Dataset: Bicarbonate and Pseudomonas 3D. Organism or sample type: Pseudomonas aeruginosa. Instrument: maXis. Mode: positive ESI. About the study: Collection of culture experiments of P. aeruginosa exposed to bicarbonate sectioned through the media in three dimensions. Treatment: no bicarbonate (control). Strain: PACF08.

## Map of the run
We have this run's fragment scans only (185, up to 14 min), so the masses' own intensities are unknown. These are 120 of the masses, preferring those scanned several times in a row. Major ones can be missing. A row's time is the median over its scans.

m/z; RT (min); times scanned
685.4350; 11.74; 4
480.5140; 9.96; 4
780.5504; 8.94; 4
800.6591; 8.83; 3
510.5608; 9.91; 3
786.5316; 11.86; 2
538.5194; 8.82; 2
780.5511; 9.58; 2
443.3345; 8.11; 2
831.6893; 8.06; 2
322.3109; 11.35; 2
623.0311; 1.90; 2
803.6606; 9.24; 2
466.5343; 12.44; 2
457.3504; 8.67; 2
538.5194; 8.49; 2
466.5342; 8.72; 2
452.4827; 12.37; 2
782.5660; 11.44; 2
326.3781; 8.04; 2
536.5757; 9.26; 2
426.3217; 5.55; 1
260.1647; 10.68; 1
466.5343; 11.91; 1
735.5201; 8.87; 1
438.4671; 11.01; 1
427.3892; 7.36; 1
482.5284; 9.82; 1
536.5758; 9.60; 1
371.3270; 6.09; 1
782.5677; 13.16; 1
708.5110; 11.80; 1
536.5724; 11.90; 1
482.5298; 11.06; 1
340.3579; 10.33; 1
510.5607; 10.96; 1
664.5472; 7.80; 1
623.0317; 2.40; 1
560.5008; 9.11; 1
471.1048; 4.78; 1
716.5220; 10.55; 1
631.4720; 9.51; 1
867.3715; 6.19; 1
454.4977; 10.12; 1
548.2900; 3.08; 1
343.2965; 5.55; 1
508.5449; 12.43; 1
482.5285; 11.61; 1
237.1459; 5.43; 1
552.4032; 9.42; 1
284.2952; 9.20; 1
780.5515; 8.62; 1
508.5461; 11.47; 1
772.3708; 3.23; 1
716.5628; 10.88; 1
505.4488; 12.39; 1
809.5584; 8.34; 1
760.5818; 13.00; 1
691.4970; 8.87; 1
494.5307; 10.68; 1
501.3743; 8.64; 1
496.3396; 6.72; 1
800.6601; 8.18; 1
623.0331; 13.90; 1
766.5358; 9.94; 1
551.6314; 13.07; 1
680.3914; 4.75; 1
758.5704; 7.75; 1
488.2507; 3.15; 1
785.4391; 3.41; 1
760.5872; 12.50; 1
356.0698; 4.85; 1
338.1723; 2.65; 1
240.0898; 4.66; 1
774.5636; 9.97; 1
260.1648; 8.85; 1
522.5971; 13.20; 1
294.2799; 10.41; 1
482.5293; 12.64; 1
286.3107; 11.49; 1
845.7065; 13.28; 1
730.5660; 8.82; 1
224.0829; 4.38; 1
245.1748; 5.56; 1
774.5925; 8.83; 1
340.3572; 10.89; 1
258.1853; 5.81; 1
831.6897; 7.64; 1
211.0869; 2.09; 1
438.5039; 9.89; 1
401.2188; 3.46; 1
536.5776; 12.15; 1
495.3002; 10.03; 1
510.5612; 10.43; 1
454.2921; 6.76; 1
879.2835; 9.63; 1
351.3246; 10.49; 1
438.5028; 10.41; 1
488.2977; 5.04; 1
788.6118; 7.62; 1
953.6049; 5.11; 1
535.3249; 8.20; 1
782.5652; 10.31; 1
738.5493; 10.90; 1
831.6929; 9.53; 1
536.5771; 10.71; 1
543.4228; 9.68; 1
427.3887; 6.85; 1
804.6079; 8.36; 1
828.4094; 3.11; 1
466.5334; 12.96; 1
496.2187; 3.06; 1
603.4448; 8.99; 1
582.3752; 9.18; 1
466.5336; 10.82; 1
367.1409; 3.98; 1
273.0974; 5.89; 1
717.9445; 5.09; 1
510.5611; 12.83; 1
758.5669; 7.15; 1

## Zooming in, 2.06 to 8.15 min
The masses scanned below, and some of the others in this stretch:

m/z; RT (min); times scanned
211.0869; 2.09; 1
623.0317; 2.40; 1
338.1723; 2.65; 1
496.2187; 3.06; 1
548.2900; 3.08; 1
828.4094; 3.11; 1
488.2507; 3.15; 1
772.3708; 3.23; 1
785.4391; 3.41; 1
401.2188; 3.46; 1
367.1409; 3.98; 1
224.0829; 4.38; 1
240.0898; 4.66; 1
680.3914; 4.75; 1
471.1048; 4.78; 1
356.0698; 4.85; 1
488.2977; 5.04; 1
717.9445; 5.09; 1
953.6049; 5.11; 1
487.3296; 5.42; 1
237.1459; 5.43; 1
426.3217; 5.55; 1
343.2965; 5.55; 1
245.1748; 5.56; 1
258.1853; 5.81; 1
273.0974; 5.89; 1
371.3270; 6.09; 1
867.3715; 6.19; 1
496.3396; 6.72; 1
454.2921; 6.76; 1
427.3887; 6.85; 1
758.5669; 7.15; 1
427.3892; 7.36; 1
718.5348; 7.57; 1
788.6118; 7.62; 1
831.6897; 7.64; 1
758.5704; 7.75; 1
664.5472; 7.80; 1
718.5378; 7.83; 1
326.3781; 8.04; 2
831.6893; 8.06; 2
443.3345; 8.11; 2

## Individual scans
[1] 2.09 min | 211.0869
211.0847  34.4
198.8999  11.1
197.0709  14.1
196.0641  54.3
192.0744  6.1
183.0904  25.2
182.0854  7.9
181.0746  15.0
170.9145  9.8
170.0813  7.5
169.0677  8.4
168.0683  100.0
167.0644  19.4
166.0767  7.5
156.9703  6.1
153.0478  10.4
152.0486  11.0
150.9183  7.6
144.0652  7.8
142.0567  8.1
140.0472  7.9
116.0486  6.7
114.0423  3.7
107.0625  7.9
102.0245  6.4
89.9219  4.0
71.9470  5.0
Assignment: Tentatively Pyocyanin, C[n+]1c2ccccc2nc2c([O-])cccc21 (C13H10N2O, [M+H]+). (p = 0.50). Class: Diazanaphthalenes.
Assigned peaks:
- 211.0847 = C13H11N2O+ (precursor)
- 197.0709 = C12H9N2O+ (loss of CH2)
- 196.0641 = C12H8N2O+•
- 183.0904 = C12H11N2+ (loss of CO)
- 181.0746 = C12H9N2+ (loss of CH2O)
- 168.0683 = C11H8N2+•
- 152.0486 = C11H6N+ (loss of C2H5NO)
- 116.0486 = C8H6N+ (loss of C5H5NO)
Chance of each structure for C13H10N2O [M+H]+:
- Pyocyanin, C[n+]1c2ccccc2nc2c([O-])cccc21 0.50
- not listed 0.50

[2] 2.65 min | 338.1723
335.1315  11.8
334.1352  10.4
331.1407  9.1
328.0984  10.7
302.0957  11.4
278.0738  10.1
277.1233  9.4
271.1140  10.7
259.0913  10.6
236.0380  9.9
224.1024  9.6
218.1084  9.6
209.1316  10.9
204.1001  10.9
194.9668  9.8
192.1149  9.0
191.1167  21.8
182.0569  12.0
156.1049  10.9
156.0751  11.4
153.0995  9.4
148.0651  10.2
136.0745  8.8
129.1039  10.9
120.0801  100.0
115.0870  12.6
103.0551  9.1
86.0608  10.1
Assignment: Small ions: 120.0801 C8H10N+, 115.0870 C5H11N2O+, 103.0551 C8H7+, 86.0608 C4H8NO+. Commonly read as 120.0801 (phenylalanine immonium), though other structures fit.

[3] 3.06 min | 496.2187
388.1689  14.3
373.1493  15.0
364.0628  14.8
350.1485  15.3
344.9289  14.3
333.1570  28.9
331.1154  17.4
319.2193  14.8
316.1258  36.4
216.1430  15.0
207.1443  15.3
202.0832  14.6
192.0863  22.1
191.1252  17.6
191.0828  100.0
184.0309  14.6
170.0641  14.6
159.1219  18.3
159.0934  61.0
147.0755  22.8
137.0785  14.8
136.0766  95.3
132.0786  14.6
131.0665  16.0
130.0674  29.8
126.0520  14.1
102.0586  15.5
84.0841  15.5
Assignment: Ion formula probably C25H30N5O6+. (p = 0.60).
Assigned peaks:
- 373.1493 = C18H21N4O5+
- 350.1485 = C20H20N3O3+
- 316.1258 = C11H18N5O6+
- 207.1443 = C7H19N4O3+
- 147.0755 = C5H11N2O3+
- 136.0766 = C8H10NO+
Chance of each structure for C25H29N5O6 [M+H]+:
- NC(=O)CCC(NC(=O)C(Cc1c[nH]c2ccccc12)NC(=O)C(N)Cc1ccc(O)cc1)C(=O)O 0.14
- NC(=O)CCC(NC(=O)C(Cc1ccc(O)cc1)NC(=O)C(N)Cc1c[nH]c2ccccc12)C(=O)O 0.10
- not listed 0.76

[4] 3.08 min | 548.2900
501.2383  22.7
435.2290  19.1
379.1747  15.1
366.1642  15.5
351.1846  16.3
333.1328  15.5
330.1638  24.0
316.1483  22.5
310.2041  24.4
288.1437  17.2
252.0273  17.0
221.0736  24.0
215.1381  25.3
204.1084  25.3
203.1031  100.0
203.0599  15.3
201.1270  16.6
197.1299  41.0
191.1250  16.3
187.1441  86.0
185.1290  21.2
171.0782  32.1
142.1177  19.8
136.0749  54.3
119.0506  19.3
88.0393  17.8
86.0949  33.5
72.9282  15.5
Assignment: Small ions: 88.0393 C3H6NO2+.

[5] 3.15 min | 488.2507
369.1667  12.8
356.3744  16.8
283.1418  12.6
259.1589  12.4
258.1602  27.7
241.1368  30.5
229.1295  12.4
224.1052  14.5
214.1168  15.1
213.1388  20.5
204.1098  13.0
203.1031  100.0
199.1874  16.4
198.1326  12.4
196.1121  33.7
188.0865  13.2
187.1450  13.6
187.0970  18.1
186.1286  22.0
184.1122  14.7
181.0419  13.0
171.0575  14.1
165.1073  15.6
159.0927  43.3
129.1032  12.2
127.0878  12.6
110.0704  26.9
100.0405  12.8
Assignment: Small ions: 129.1032 C6H13N2O+.

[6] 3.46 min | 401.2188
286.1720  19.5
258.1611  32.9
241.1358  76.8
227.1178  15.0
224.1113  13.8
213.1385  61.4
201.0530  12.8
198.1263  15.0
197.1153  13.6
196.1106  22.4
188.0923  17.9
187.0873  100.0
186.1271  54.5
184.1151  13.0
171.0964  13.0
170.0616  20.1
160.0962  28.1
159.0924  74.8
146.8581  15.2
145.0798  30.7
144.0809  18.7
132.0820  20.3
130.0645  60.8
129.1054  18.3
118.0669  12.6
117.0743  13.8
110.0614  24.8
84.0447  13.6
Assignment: Small ions: 144.0809 C10H10N+, 130.0645 C9H8N+, 84.0447 C4H6NO+. Commonly read as 130.0645 (indole methylene), though other structures fit.

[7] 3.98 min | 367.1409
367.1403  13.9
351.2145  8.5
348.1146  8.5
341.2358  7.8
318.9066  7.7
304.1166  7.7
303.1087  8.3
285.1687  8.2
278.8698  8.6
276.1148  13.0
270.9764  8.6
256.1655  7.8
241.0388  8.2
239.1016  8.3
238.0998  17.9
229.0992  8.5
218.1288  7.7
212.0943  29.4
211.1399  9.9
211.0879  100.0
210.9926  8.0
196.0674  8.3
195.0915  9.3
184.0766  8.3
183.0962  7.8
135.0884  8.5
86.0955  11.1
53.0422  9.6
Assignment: Neutral losses: C5H7NO3 to 238.0998. Small ions: 86.0955 C5H12N+.

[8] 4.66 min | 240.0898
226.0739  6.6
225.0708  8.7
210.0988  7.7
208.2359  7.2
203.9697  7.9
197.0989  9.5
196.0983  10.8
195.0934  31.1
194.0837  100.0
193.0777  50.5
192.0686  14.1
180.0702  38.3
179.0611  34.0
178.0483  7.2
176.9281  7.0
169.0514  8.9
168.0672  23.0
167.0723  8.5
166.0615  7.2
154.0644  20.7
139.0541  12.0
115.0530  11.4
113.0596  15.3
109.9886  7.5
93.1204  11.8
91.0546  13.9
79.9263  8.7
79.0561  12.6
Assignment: Neutral losses: CH2O2 to 194.0837. Small ions: 91.0546 C7H7+.

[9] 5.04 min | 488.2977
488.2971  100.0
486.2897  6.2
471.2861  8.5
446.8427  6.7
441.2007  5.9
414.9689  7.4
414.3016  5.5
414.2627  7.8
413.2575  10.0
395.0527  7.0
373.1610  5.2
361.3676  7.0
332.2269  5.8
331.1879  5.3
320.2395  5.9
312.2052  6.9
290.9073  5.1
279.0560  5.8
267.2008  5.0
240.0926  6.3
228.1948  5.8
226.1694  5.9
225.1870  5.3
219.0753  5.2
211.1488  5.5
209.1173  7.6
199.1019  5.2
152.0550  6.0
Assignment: Ion formula probably C26H43NNaO6+.

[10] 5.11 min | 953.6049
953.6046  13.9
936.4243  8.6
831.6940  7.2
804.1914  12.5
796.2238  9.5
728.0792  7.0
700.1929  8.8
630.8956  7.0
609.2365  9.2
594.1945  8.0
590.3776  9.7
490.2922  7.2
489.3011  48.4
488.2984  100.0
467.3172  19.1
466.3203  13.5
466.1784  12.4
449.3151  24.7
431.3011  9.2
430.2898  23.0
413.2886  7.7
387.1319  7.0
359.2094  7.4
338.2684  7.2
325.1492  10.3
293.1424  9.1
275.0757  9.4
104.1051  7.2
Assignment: Ion formula probably C52H86N2NaO12+. (p = 0.84).
Assigned peaks:
- 953.6046 = C52H86N2NaO12+ (precursor)
- 275.0757 = C11H15O8+

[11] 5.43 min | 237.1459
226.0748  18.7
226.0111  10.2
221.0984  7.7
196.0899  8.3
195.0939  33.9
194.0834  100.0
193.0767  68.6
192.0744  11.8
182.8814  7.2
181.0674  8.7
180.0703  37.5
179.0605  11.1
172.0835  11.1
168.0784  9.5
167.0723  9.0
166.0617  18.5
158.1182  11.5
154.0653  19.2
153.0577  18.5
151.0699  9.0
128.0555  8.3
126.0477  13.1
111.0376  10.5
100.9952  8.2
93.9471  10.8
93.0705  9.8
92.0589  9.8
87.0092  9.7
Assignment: Small ions: 158.1182 C8H16NO2+.

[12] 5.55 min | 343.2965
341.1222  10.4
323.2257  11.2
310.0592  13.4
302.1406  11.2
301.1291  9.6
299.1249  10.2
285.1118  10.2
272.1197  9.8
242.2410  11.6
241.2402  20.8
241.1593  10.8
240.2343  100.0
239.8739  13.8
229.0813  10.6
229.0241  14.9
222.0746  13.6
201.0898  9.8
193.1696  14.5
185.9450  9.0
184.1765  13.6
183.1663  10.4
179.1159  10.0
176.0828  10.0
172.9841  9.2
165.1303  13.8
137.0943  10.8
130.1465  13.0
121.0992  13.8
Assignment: Ion formula probably C19H39N2O3+. Some main peaks are unassigned, so the spectrum may be mixed.

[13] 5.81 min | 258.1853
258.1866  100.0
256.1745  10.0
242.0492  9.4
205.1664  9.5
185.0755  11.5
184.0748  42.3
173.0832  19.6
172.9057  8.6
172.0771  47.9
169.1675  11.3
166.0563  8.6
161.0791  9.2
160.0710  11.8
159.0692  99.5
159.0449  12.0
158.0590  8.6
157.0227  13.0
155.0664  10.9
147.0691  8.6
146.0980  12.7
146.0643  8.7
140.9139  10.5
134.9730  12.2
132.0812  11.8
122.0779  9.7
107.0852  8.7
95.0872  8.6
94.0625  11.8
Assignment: Small ions: 132.0812 C9H10N+, 107.0852 C8H11+.

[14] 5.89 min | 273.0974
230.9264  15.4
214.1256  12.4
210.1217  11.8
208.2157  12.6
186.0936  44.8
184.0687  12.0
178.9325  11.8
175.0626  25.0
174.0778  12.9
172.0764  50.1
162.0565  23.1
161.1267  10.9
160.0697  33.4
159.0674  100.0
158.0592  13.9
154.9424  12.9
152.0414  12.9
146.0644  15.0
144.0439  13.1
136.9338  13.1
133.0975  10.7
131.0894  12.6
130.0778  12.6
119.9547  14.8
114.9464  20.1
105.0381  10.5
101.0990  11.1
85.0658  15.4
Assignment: Small ions: 85.0658 C5H9O+.

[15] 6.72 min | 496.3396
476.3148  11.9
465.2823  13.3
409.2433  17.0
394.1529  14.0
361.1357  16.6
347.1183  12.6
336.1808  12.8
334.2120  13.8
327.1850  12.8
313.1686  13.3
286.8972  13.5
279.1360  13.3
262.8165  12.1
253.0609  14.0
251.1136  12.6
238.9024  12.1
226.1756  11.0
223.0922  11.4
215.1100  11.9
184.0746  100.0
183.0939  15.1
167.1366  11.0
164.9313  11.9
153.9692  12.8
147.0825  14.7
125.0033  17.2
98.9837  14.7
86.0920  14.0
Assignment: The ion is C24H51NO7P+.

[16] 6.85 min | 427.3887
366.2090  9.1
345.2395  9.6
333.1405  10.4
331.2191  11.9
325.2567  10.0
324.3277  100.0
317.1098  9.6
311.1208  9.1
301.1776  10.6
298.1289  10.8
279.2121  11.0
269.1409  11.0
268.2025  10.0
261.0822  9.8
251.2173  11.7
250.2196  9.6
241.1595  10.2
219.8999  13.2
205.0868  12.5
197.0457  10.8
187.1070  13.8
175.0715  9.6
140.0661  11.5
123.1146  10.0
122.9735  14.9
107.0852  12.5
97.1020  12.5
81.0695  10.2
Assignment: Ion formula probably C25H51N2O3+.

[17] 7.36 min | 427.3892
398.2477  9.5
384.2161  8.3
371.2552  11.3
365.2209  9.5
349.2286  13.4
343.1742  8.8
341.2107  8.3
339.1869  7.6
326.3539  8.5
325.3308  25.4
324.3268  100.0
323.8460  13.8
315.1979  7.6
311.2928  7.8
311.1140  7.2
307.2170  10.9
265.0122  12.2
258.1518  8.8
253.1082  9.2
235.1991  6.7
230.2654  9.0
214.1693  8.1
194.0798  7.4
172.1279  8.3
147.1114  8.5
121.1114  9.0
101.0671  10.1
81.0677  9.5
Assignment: Likely formula C25H50N2O3 ([M+H]+, ion C25H51N2O3+). (p = 0.72).
Assigned peaks:
- 324.3268 = C21H42NO+
- 311.2928 = C20H39O2+
- 147.1114 = C6H15N2O2+
Chance of each structure for C25H50N2O3 [M+H]+:
- carboxymethyl-dimethyl-[3-(octadecanoylamino)propyl]azanium, CCCCCCCCCCCCCCCCCC(=O)NCCC[N+](C)(C)CC(=O)[O-] 0.38
- CC(C)CCCCCCCCCCCCCCC(=O)NCCC[N+](C)(C)CC(=O)[O-] 0.09
- CC(C)CCCCCCCCCCCCCCC(=O)NCCC[N+]1([O-])CCOCC1 0.04
- not listed 0.49

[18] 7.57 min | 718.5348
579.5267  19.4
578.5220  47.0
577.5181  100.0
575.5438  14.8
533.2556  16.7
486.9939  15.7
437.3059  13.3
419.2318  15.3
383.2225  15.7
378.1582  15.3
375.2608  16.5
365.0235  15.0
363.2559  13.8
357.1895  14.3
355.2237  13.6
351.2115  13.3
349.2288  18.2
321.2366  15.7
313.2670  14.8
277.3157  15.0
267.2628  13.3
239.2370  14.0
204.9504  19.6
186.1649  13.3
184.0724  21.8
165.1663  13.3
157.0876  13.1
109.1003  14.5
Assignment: Ion formula probably C39H77NO8P+. (p = 0.75). Class: Glycerophospholipids.
Assigned peaks:
- 577.5181 = C37H69O4+
- 383.2225 = C24H31O4+
- 363.2559 = C25H33NO+•
- 239.2370 = C16H31O+
- 184.0724 = C5H15NO4P+
- 157.0876 = C11H11N+•
- 109.1003 = C8H13+

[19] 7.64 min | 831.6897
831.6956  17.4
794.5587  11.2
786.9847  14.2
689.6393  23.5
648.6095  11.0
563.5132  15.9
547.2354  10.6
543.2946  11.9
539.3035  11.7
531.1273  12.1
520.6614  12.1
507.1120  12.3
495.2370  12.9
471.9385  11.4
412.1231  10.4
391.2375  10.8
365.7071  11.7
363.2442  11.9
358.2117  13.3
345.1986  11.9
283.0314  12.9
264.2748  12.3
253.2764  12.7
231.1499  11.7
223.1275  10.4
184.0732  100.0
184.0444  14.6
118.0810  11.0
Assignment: Ion formula probably C47H96N2O7P+. This scan alone may not settle the call.

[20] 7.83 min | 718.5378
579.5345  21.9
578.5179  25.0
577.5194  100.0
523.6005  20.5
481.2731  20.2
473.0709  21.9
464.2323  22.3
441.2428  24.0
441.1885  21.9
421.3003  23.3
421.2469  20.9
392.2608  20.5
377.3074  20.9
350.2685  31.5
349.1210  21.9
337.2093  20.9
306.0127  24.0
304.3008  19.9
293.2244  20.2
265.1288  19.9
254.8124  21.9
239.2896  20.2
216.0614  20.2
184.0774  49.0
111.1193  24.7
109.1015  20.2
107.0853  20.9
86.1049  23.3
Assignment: The ion is C39H77NO8P+.

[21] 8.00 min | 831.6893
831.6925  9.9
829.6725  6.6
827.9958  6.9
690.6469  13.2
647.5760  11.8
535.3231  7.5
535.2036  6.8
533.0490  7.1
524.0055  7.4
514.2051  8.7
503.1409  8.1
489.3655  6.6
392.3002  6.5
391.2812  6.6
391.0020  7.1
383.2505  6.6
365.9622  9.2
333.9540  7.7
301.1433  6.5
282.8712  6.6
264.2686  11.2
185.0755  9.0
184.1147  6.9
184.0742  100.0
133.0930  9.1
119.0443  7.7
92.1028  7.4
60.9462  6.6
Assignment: Ion formula probably C47H96N2O7P+. This scan alone may not settle the call. (p = 0.73).
Assigned peaks:
- 831.6925 = C47H96N2O7P+ (precursor)
- 690.6469 = C41H89NO4P+
- 301.1433 = C18H21O4+
- 264.2686 = C18H34N+
- 119.0443 = C3H7N2O3+

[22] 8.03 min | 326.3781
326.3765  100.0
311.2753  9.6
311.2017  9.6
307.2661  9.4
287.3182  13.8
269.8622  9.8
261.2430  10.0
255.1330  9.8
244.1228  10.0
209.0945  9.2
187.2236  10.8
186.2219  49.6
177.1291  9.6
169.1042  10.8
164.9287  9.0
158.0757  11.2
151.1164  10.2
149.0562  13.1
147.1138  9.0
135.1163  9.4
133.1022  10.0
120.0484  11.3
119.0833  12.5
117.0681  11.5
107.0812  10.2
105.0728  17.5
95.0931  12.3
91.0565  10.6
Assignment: Ion formula probably C22H48N+. Some main peaks are unassigned, so the spectrum may be mixed.

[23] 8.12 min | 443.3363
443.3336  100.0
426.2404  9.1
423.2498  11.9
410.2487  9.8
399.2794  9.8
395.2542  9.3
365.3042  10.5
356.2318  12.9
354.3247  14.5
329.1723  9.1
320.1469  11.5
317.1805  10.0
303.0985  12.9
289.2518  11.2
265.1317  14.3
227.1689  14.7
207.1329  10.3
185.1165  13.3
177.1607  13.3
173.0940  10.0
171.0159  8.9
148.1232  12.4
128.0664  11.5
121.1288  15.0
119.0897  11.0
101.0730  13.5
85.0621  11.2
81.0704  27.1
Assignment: Small ions: 81.0704 C6H9+.

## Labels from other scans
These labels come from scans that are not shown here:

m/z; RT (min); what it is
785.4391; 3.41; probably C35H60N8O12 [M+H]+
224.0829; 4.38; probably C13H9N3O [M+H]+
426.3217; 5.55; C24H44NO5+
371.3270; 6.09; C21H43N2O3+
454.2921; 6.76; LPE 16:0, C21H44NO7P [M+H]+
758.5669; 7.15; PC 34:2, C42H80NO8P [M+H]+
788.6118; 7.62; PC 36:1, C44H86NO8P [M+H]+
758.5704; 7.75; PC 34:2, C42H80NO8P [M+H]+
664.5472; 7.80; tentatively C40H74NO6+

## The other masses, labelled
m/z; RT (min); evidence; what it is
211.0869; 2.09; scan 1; tentatively Pyocyanin, C13H10N2O [M+H]+
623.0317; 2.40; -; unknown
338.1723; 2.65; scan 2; unknown
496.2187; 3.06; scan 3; tentatively C25H30N5O6+
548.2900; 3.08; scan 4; unknown
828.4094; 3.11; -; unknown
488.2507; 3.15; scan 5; unknown
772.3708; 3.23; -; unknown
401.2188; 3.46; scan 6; unknown
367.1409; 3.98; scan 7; unknown
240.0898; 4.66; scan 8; unknown
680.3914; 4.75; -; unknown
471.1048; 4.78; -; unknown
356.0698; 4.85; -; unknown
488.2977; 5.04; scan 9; tentatively C26H43NNaO6+
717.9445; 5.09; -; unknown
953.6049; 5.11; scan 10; tentatively C52H86N2NaO12+
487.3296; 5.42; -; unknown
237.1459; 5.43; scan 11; unknown
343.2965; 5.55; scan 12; tentatively C19H39N2O3+ (the spectrum may be mixed)
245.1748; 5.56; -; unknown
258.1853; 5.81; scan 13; unknown
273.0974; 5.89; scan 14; unknown
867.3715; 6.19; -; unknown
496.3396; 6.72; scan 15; probably C24H51NO7P+
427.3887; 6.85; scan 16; tentatively C25H51N2O3+
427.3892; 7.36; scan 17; probably C25H50N2O3 [M+H]+
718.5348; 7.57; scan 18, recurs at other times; tentatively C39H77NO8P+ (perhaps background, or a peak's tail)
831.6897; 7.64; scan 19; tentatively C47H96N2O7P+
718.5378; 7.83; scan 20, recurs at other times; probably C39H77NO8P+ (perhaps background, or a peak's tail)
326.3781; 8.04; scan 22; tentatively C22H48N+ (the spectrum may be mixed)
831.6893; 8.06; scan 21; tentatively C47H96N2O7P+
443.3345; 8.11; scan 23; unknown